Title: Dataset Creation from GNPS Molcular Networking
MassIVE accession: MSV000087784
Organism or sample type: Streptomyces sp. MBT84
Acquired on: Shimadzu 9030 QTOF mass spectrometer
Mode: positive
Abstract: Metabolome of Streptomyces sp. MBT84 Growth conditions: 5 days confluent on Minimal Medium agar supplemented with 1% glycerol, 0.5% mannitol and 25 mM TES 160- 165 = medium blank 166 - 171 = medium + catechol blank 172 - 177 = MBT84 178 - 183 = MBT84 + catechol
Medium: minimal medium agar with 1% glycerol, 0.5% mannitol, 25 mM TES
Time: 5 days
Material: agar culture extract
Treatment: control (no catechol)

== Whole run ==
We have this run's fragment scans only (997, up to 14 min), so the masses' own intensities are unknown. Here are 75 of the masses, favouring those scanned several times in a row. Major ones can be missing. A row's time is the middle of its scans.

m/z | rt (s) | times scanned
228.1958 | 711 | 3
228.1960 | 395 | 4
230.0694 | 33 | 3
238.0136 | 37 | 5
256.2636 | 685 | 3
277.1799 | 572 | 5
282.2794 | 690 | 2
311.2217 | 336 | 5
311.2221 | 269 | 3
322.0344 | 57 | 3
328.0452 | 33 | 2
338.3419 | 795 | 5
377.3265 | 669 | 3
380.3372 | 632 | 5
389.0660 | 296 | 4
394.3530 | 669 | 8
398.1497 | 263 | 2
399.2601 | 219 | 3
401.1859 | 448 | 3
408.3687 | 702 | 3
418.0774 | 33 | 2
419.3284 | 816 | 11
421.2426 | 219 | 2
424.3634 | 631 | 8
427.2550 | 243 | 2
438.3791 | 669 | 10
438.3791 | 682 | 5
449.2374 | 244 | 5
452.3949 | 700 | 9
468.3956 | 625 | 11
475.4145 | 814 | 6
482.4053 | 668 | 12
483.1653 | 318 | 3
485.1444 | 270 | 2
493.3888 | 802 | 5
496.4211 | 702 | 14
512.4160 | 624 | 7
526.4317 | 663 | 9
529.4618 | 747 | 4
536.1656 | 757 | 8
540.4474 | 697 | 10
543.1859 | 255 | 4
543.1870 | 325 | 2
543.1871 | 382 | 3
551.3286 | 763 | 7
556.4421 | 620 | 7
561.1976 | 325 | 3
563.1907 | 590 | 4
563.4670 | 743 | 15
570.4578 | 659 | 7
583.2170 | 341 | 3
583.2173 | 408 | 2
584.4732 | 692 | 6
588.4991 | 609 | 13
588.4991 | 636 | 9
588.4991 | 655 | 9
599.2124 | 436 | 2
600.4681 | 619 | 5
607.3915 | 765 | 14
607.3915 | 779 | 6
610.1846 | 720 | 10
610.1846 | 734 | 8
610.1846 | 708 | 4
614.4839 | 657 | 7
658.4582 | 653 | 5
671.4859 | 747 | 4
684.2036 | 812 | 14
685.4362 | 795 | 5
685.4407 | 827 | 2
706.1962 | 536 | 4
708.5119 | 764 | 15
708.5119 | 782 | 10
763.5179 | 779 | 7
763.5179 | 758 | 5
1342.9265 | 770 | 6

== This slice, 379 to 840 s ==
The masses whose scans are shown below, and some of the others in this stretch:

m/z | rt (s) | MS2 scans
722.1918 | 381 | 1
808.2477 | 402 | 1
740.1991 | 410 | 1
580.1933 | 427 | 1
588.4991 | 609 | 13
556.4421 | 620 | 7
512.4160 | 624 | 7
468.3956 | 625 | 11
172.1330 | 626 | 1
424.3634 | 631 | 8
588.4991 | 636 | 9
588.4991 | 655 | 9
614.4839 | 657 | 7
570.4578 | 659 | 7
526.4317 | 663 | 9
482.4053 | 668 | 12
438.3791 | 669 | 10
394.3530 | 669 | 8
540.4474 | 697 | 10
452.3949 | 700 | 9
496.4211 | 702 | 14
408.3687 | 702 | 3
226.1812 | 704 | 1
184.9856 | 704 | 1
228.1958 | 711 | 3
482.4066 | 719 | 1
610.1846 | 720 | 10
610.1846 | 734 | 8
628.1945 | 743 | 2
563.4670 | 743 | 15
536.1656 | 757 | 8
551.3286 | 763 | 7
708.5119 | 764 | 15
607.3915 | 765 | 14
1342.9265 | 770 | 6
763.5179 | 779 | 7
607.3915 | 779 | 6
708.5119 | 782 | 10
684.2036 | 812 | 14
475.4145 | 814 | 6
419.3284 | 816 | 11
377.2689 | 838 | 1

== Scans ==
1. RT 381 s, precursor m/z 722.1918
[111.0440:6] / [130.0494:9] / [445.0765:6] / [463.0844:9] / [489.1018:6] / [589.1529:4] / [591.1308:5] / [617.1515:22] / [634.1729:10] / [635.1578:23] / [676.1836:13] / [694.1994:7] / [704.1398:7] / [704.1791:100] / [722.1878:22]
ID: Neutral losses: H2O to 704.1791, CH2O2 to 676.1836. Small ions: 130.0494 C5H8NO3+, 111.0440 C6H7O2+. Formula candidates: C45H28N3O7+ 0.09; C24H40N3O20S+ 0.08. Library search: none.

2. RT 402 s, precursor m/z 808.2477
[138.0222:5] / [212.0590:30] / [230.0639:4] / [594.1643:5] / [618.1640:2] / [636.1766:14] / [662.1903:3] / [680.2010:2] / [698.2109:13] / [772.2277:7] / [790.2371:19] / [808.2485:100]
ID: Neutral losses: H2O to 790.2371, 2 H2O to 772.2277, C6H10O4 to 662.1903. No formula scored well. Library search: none.

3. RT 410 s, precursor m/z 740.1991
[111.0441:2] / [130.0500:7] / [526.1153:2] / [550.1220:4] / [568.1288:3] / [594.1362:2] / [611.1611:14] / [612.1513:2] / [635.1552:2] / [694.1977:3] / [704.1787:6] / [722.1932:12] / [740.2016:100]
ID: Neutral losses: 2 H2O to 704.1787. Small ions: 130.0500 C5H8NO3+, 111.0441 C6H7O2+. No formula scored well. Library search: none.

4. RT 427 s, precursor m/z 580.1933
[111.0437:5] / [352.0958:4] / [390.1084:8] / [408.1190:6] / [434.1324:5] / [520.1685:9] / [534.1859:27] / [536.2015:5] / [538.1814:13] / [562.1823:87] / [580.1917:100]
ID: Neutral losses: H2O to 562.1823, C2H2O to 538.1814, CH2O2 to 534.1859. Formula candidates: C29H30N3O10+ 0.62. Top candidate: [M+H]+ of C29H29N3O10. Under C29H30N3O10+: assigned product ions: 562.1823 C29H28N3O9+, 538.1814 C27H28N3O9+, 536.2015 C28H30N3O8+, 534.1859 C28H28N3O8+, 408.1190 C21H18N3O6+, 390.1084 C21H16N3O5+, 352.0958 C23H14NO3+, 111.0437 C6H7O2+. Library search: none.

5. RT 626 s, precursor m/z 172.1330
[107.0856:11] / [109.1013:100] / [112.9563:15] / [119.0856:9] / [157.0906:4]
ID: Likely formula C9H14O2 ([M+NH4]+, ion C9H18NO2+). Estimated probability 0.78.
Assigned peaks:
- 119.0856: C9H11+ (2 H2O + NH3 lost)
- 109.1013: C8H13+ (CH5NO2 lost)
- 107.0856: C8H11+

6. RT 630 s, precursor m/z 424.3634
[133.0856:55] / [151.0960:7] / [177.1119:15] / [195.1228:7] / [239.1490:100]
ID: [M+NH4]+ of C22H46O6; probably Laureth-5, CCCCCCCCCCCCOCCOCCOCCOCCOCCO or a near isomer. Estimated probability 0.79. Likely class: Organooxygen compounds.
Assigned peaks:
- 239.1490: C10H23O6+ (C12H27N lost)
- 195.1228: C8H19O5+
- 151.0960: C6H15O4+
Chance of each structure for C22H46O6 [M+NH4]+:
- Laureth-5, CCCCCCCCCCCCOCCOCCOCCOCCOCCO, p=0.44
- CCCCCCCCCCC(C)OCCOCCOCCOCCOCCO, p=0.17
- CCCCCCCCCC(CC)OCCOCCOCCOCCOCCO, p=0.04
- CCCCCCCC(CCCC)OCCOCCOCCOCCOCCO, p=0.03
- none of these, p=0.32

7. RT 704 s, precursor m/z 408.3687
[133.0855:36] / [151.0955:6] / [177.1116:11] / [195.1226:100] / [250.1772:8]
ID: Likely formula C22H46O5 ([M+NH4]+, ion C22H50NO5+). Estimated probability 0.90. Likely class: Organooxygen compounds.
Assigned peaks:
- 195.1226: C8H19O5+
- 151.0955: C6H15O4+
Chance of each structure for C22H46O5 [M+NH4]+:
- 2-[2-[2-(2-tetradecoxyethoxy)ethoxy]ethoxy]ethanol, CCCCCCCCCCCCCCOCCOCCOCCOCCO, p=0.47
- CCCCCCCCCCC(C)CCOCCOCCOCCOCCO (in silico), p=0.03
- none of these, p=0.50

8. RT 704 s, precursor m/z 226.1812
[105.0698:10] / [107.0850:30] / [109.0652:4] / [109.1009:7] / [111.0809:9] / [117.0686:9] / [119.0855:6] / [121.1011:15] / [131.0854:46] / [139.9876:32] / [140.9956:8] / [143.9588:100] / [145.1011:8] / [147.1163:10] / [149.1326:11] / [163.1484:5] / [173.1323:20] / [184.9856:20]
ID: Tentative composition C13H24NO2+. The call may need more than this one scan. Much of the strong signal is not assigned to this ion.

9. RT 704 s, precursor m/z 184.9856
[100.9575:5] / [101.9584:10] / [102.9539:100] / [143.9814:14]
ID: Likely inorganic or metal-containing ion. Estimated probability 0.65.

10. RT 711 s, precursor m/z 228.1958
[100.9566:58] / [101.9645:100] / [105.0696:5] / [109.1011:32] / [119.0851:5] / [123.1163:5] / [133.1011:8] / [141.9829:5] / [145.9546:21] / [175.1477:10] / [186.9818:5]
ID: Tentative composition C13H26NO2+. Much of the strong signal is not assigned to this ion.

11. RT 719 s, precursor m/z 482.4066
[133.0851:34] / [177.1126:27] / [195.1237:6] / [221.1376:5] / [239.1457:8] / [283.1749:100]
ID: Likely formula C25H52O7 ([M+NH4]+, ion C25H56NO7+). Estimated probability 0.89. Likely class: Organooxygen compounds.
Assigned peaks:
- 283.1749: C12H27O7+ (C13H29N lost)
Chance of each structure for C25H52O7 [M+NH4]+:
- CCCCCCCCCCCCCOCCOCCOCCOCCOCCOCCO, p=0.24
- CCCCCCCCCCCC(C)OCCOCCOCCOCCOCCOCCO (in silico), p=0.08
- none of these, p=0.68

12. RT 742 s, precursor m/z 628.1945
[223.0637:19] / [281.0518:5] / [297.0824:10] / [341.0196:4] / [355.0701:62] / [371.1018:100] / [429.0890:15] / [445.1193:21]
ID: Likely siloxane background ion. Estimated probability 0.95.

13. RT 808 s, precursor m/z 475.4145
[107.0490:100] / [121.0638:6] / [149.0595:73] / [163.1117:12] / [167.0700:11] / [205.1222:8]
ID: [M+H]+ of C31H54O3; probably octadecyl 3-(3-tert-butyl-4-hydroxyphenyl)propanoate, CCCCCCCCCCCCCCCCCCOC(=O)CCc1ccc(O)c(C(C)(C)C)c1 or a near isomer. Estimated probability 0.71. Likely class: Fatty Acyls.
Assigned peaks:
- 205.1222: C13H17O2+
- 167.0700: C9H11O3+
- 163.1117: C11H15O+
- 149.0595: C9H9O2+
- 121.0638: C8H9O+
- 107.0490: C7H7O+

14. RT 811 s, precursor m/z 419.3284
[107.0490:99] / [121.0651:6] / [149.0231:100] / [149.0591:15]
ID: Formula candidates: C23H48O4P+ 0.86. Top candidate: [M+H]+ of C23H47O4P. Under C23H48O4P+: fragments: 121.0651 C8H9O+, 107.0490 C7H7O+. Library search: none.

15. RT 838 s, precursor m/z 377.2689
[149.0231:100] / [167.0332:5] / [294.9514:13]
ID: Likely formula C23H36O4 ([M+H]+, ion C23H37O4+). Estimated probability 0.78. Likely class: Benzene and substituted derivatives.
Assigned peaks:
- 167.0332: C8H7O4+
- 149.0231: C8H5O3+
Chance of each structure for C23H36O4 [M+H]+:
- 2-O-decyl 1-O-pentyl benzene-1,2-dicarboxylate, CCCCCCCCCCOC(=O)c1ccccc1C(=O)OCCCCC, p=0.15
- 2-(13-methyltetradecan-6-yloxycarbonyl)benzoic acid, CCCCCC(CCCCCCC(C)C)OC(=O)c1ccccc1C(=O)O, p=0.08
- 2-(13-methyltetradecan-5-yloxycarbonyl)benzoic acid, CCCCC(CCCCCCCC(C)C)OC(=O)c1ccccc1C(=O)O, p=0.08
- 2-(2-methyltetradecan-5-yloxycarbonyl)benzoic acid, CCCCCCCCCC(CCC(C)C)OC(=O)c1ccccc1C(=O)O, p=0.07
- 2-(2-methyltetradecan-4-yloxycarbonyl)benzoic acid, CCCCCCCCCCC(CC(C)C)OC(=O)c1ccccc1C(=O)O, p=0.07
- none of these, p=0.55

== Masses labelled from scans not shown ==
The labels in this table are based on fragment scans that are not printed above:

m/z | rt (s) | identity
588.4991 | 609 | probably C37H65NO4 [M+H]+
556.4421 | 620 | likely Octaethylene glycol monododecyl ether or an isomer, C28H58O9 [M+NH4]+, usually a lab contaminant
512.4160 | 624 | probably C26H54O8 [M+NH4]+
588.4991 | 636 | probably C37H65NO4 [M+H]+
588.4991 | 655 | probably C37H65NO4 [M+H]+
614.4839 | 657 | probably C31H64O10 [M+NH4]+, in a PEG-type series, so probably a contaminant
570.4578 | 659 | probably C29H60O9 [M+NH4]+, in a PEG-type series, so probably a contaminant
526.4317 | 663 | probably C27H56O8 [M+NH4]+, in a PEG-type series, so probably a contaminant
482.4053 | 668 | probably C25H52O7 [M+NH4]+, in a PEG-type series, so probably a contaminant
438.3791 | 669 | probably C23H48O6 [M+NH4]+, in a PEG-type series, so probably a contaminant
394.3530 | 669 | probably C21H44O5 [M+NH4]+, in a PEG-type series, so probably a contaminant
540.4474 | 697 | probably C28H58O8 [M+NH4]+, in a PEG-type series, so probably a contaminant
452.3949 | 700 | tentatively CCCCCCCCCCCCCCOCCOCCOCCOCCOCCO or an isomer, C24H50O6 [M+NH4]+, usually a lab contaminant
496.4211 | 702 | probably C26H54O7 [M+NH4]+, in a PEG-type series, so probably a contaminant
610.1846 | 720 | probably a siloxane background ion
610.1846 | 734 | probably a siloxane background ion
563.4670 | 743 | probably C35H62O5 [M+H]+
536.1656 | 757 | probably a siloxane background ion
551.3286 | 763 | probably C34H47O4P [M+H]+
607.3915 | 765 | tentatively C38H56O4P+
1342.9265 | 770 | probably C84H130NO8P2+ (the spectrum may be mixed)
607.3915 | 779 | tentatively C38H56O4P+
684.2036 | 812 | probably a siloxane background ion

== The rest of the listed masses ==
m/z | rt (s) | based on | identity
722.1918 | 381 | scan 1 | unknown
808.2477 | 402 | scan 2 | unknown
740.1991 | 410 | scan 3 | unknown
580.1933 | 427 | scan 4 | unknown
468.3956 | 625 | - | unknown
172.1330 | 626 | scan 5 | probably C9H14O2 [M+NH4]+
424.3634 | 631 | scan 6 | likely Laureth-5 or an isomer, C22H46O6 [M+NH4]+, usually a lab contaminant
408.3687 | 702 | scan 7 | probably C22H46O5 [M+NH4]+, in a PEG-type series, so probably a contaminant
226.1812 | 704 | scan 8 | tentatively C13H24NO2+ (the spectrum may be mixed)
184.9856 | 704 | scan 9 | probably an inorganic or metal-containing ion
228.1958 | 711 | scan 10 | tentatively C13H26NO2+ (the spectrum may be mixed)
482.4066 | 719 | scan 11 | probably C25H52O7 [M+NH4]+
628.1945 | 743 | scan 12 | probably a siloxane background ion
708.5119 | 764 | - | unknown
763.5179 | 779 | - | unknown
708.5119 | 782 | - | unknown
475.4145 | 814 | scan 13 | likely octadecyl 3-(3-tert-butyl-4-hydroxyphenyl)propanoate or an isomer, C31H54O3 [M+H]+, usually a lab contaminant
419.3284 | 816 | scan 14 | unknown
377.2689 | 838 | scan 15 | probably C23H36O4 [M+H]+